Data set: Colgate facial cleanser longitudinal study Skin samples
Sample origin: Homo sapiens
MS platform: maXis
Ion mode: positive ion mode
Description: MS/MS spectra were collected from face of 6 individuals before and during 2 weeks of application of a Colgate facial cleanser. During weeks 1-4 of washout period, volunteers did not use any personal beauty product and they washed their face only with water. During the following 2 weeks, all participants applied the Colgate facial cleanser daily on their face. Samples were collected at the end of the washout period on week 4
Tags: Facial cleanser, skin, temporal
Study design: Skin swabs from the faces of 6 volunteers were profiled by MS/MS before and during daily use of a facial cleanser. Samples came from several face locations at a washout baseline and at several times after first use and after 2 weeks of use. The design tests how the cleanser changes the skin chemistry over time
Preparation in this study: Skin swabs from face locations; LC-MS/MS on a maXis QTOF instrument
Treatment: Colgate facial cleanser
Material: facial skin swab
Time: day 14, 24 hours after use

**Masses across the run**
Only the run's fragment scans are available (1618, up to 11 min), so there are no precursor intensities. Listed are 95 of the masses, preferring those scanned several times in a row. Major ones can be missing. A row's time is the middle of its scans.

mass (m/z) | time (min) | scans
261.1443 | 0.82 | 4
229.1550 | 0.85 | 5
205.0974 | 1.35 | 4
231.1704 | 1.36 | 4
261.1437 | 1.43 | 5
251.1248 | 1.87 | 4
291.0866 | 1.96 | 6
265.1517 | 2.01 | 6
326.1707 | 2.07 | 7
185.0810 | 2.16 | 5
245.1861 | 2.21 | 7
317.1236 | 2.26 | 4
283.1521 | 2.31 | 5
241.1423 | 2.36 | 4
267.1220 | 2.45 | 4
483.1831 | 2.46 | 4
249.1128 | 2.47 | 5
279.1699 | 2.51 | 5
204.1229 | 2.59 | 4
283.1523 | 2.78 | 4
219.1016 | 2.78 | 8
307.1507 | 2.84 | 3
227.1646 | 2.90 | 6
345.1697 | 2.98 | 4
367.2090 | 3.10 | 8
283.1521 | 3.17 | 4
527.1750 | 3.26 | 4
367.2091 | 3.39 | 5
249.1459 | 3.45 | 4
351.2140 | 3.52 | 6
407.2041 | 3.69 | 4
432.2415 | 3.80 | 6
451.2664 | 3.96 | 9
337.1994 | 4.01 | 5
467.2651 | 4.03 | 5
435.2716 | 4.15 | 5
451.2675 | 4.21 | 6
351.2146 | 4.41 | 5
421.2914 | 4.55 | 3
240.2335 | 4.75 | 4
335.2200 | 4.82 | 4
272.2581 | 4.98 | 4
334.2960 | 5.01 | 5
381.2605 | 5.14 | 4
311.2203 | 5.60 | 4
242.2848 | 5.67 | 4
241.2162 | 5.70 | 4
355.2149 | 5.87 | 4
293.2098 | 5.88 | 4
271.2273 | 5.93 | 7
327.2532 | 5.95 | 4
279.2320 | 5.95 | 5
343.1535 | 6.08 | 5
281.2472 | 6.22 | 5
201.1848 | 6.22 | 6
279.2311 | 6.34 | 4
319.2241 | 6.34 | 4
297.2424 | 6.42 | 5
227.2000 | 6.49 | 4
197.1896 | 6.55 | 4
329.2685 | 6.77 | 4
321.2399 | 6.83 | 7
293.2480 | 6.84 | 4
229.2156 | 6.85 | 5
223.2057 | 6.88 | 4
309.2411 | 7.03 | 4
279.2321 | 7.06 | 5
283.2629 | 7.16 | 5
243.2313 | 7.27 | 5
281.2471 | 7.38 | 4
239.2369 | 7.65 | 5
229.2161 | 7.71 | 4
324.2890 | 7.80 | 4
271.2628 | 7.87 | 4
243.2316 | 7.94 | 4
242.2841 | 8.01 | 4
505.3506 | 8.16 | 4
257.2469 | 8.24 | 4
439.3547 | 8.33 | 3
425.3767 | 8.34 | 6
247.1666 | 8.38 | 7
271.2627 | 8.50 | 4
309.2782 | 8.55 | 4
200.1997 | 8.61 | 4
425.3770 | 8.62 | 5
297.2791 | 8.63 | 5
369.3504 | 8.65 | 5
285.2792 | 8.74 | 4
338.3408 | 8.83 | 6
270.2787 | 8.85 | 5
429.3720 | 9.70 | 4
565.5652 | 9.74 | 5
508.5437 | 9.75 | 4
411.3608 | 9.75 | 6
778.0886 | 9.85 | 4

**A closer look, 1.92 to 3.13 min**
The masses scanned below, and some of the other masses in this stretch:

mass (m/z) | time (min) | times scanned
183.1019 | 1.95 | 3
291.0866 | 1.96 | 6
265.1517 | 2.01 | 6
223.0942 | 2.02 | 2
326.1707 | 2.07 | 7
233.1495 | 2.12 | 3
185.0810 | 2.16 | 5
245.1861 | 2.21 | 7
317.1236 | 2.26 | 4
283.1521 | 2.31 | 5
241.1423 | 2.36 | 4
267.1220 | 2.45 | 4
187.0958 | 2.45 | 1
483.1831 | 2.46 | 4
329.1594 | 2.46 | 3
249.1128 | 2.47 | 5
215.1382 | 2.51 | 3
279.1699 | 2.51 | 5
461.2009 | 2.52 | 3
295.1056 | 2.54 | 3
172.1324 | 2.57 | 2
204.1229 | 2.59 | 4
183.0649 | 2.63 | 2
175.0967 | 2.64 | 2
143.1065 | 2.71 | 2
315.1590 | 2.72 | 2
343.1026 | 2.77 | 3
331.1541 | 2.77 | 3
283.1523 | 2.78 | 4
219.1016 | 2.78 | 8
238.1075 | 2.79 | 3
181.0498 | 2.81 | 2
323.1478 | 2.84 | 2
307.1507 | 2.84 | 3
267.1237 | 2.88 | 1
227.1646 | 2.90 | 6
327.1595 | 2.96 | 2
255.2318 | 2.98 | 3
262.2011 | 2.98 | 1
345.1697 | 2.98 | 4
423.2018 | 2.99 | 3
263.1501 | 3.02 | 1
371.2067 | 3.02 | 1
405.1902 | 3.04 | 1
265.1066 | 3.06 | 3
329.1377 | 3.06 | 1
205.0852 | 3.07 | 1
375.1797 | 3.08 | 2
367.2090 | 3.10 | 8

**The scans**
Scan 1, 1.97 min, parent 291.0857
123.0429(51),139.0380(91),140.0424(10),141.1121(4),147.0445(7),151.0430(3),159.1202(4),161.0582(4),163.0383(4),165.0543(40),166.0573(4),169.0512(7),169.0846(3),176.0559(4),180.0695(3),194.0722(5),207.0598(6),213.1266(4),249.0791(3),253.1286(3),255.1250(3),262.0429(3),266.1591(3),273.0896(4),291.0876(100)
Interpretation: [M+H]+ of C15H14O6. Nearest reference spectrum epicatechin, Oc1cc(O)c2c(c1)OC(c1ccc(O)c(O)c1)C(O)C2; the fit is partial, so an isomer is as likely. The isomer 3`,4,4`,5,7-Pentahydroxyflavan (Oc1cc(O)c2c(c1)OC(c1ccc(O)c(O)c1)CC2O) fits about as well. (Phenylpropanoids and polyketides / Flavonoids).
Peak formulas, by exact mass: 291.0876 C15H15O6+ precursor | 165.0543 C9H9O3+ loss of C6H6O3 | 163.0383 C9H7O3+ loss of C6H8O3 | 161.0582 C10H9O2+ loss of C5H6O4 | 147.0445 C9H7O2+ loss of C6H8O4 | 139.0380 C7H7O3+ loss of C8H8O3 | 123.0429 C7H7O2+ loss of C8H8O4

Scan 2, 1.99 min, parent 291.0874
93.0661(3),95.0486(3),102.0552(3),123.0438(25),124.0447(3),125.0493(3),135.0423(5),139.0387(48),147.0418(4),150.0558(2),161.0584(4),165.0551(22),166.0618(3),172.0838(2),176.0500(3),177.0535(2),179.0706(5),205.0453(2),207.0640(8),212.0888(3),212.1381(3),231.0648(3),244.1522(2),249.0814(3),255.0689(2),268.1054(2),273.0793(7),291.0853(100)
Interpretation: C15H14O6, [M+H]+: epicatechin or an isomer (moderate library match). c1cc(C2Oc3cc(O)cc(O)c3CC2O)cc(O)c1O Ambiguous: 3`,4,4`,5,7-Pentahydroxyflavan (Oc1cc(O)c2c(c1)OC(c1ccc(O)c(O)c1)CC2O) fits too.
Peak formulas, by exact mass: 291.0853 C15H15O6+ precursor | 207.0640 C11H11O4+ loss of C4H4O2 | 179.0706 C10H11O3+ loss of C5H4O3 | 177.0535 C10H9O3+ loss of C5H6O3 | 165.0551 C9H9O3+ loss of C6H6O3 | 161.0584 C10H9O2+ loss of C5H6O4 | 139.0387 C7H7O3+ loss of C8H8O3 | 123.0438 C7H7O2+ loss of C8H8O4 | 95.0486 C6H7O+ loss of C9H8O5

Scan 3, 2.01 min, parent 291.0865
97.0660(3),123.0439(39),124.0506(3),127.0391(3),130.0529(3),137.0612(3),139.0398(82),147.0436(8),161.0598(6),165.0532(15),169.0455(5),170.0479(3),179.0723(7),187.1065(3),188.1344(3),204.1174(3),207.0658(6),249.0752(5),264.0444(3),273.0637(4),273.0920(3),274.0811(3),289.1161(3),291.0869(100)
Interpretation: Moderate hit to epicatechin, Oc1cc(O)c2c(c1)OC(c1ccc(O)c(O)c1)C(O)C2; C15H14O6 as [M+H]+. The formula is firmer than the structure. The isomer 3`,4,4`,5,7-Pentahydroxyflavan (Oc1cc(O)c2c(c1)OC(c1ccc(O)c(O)c1)CC2O) fits about as well. Belongs to Phenylpropanoids and polyketides > Flavonoids.
Peak formulas, by exact mass: 291.0869 C15H15O6+ precursor | 249.0752 C13H13O5+ loss of C2H2O | 207.0658 C11H11O4+ loss of C4H4O2 | 165.0532 C9H9O3+ loss of C6H6O3 | 161.0598 C10H9O2+ loss of C5H6O4 | 147.0436 C9H7O2+ loss of C6H8O4 | 139.0398 C7H7O3+ loss of C8H8O3 | 127.0391 C6H7O3+ loss of C9H8O3 | 123.0439 C7H7O2+ loss of C8H8O4

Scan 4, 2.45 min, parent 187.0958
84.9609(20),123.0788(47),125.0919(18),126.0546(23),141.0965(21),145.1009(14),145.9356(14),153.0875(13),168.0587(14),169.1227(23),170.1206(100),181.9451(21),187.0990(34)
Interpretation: Ion formula probably C9H15O4+. A better scan would help confirm this. Much of the strong signal is not assigned to this ion.

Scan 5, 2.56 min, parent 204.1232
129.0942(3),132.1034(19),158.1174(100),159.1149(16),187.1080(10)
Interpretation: Composition C9H18NO4+; not identified further. Likely class: Carboxylic acids and derivatives.
Peak formulas, by exact mass: 158.1174 C8H16NO2+ loss of CH2O2

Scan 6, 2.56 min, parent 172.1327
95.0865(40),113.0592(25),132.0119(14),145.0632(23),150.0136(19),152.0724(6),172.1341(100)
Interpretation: Composition C9H18NO2+; not identified further.
Peak formulas, by exact mass: 172.1341 C9H18NO2+ precursor | 113.0592 C6H9O2+ loss of C3H9N | 95.0865 C7H11+ loss of C2H7NO2

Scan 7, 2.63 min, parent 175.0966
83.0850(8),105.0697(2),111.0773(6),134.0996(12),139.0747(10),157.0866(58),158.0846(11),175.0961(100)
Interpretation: Putatively Suberic acid (C8H14O4, [M+H]+): O=C(O)CCCCCCC(=O)O. Belongs to Lipids and lipid-like molecules / Fatty Acyls.
Peak formulas, by exact mass: 175.0961 C8H15O4+ precursor | 157.0866 C8H13O3+ loss of H2O | 139.0747 C8H11O2+ loss of 2 H2O | 83.0850 C6H11+ loss of C2H4O4

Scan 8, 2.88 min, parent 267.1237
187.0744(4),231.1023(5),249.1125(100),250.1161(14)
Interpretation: Ion C14H19O5+, likely [M+H]+ of C14H18O5; structure open.
Peak formulas, by exact mass: 249.1125 C14H17O4+ loss of H2O | 231.1023 C14H15O3+ loss of 2 H2O

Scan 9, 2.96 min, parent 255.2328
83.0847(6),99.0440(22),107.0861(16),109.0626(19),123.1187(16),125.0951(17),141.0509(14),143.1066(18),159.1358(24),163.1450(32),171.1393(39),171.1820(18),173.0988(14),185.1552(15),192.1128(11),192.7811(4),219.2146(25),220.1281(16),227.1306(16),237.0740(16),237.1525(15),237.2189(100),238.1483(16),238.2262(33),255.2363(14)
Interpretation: Ion formula probably C16H31O2+. A better scan would help confirm this.

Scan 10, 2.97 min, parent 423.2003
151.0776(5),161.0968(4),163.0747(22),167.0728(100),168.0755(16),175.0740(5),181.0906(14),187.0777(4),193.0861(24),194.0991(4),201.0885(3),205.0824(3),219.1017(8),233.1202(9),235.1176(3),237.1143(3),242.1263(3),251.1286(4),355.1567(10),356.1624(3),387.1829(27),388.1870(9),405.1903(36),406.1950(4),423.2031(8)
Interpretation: Ion formula probably C22H31O8+. A better scan would help confirm this.

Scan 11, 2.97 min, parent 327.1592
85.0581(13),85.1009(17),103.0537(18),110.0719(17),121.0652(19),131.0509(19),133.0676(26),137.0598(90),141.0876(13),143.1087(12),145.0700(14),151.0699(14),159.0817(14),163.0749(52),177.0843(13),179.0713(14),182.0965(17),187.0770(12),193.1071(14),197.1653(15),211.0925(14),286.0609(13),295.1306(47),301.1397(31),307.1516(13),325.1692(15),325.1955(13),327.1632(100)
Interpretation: Precursor loses HF to 307.1516. By mass alone: 121.0652 C8H9O+, 103.0537 C8H7+, 85.1009 C6H13+. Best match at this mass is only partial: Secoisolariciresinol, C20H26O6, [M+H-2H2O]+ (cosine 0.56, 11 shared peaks).

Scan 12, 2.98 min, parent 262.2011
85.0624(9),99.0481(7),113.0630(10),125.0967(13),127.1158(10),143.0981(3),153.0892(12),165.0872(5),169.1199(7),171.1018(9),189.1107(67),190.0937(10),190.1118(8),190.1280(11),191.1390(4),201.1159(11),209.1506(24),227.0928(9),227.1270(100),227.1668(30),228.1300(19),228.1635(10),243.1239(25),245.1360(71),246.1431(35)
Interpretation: Ion formula probably C13H28NO4+. A better scan would help confirm this. Much of the strong signal is not assigned to this ion.

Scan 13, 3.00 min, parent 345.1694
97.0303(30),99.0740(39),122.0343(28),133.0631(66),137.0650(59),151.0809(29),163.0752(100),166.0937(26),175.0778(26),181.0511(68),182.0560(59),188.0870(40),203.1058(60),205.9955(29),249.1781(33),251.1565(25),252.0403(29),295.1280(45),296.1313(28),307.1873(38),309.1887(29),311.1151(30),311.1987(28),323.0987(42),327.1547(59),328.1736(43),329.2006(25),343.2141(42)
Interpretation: Ion C20H25O5+, likely [M+H]+ of C20H24O5; structure open. Much of the strong signal is not assigned to this ion.

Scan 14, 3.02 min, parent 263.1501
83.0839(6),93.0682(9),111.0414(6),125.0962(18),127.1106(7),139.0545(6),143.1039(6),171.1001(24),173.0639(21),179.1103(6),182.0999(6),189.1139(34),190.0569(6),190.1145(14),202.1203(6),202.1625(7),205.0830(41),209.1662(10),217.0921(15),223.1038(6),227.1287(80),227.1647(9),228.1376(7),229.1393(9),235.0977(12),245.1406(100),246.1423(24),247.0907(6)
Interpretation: Composition C12H23O6+; not identified further. A better scan would help confirm this.

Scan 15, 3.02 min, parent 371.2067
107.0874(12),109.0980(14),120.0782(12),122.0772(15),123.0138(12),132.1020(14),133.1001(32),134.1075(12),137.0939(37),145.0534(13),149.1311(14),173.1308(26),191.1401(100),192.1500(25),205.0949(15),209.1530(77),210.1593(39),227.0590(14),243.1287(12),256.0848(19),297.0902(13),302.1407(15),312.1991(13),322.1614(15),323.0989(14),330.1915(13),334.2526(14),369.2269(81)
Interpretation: Composition C19H31O7+; not identified further. Much of the strong signal is not assigned to this ion.

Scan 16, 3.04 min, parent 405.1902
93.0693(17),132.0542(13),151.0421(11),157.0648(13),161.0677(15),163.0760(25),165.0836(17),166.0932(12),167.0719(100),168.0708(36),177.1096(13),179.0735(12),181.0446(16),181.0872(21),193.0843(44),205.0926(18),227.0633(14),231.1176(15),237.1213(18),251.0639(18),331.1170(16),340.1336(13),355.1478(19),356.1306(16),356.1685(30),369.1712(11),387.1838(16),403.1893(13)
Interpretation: Composition C22H29O7+; not identified further. A better scan would help confirm this. Much of the strong signal is not assigned to this ion.

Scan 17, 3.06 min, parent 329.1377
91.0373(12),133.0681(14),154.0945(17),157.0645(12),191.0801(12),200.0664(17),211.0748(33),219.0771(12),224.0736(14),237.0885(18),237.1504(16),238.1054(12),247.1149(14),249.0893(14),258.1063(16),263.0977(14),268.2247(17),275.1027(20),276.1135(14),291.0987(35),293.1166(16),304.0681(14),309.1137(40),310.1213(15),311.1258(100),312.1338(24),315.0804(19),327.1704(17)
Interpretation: Ion C19H21O5+, likely [M+H]+ of C19H20O5; structure open.

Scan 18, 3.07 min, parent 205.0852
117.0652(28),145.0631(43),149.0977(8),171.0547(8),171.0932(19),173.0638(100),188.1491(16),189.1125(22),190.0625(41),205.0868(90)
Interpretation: Composition C12H13O3+; not identified further. A better scan would help confirm this. Much of the strong signal is not assigned to this ion.

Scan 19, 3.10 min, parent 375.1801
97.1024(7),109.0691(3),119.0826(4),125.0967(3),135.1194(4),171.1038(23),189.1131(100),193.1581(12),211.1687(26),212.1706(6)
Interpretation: Ion C21H27O6+, likely [M+H]+ of C21H26O6; structure open. A better scan would help confirm this.
Peak formulas, by exact mass: 211.1687 C13H23O2+ loss of C8H4O4 | 193.1581 C13H21O+ loss of C8H6O5 | 189.1131 C9H17O4+ loss of C12H10O2

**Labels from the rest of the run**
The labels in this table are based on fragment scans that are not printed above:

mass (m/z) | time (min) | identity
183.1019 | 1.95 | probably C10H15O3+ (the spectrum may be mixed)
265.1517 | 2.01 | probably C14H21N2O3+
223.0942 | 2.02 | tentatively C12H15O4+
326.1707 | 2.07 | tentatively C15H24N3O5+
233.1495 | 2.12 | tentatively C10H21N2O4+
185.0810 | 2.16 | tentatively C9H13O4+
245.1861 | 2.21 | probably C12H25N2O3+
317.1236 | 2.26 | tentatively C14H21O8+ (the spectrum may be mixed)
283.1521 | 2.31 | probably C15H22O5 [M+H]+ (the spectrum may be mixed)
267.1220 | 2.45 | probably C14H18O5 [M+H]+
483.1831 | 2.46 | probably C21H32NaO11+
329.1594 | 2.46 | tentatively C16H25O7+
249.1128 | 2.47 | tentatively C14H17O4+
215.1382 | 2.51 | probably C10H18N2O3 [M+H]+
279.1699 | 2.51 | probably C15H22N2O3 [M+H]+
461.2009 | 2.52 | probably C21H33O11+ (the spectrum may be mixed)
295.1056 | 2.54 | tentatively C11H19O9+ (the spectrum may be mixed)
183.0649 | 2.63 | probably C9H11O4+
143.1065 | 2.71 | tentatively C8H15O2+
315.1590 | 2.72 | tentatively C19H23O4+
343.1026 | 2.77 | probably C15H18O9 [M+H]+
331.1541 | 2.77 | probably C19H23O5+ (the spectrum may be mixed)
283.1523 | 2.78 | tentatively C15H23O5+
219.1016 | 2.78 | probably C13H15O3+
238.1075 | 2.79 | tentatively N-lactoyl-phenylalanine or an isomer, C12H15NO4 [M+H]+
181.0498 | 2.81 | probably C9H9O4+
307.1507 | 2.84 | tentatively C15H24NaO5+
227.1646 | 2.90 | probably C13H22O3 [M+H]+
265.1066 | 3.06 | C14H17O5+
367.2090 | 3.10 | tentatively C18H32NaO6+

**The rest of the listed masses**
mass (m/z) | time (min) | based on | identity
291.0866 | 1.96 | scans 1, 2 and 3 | tentatively epicatechin or an isomer, C15H14O6 [M+H]+
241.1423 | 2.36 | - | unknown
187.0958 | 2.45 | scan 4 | tentatively C9H15O4+ (the spectrum may be mixed)
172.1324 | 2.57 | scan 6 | C9H18NO2+
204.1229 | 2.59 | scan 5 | C9H18NO4+
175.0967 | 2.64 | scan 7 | putatively Suberic acid, C8H14O4 [M+H]+
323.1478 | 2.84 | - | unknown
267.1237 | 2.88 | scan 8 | probably C14H18O5 [M+H]+
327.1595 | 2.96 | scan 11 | unknown
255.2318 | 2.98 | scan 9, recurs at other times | tentatively C16H31O2+ (perhaps background, or a peak's tail)
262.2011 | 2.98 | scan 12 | tentatively C13H28NO4+ (the spectrum may be mixed)
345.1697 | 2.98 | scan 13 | probably C20H24O5 [M+H]+ (the spectrum may be mixed)
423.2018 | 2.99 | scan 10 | tentatively C22H31O8+
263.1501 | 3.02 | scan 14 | probably C12H23O6+
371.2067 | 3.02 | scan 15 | probably C19H31O7+ (the spectrum may be mixed)
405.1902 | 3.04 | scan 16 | probably C22H29O7+ (the spectrum may be mixed)
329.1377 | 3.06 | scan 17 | probably C19H20O5 [M+H]+
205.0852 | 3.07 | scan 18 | probably C12H13O3+ (the spectrum may be mixed)
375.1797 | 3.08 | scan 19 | probably C21H26O6 [M+H]+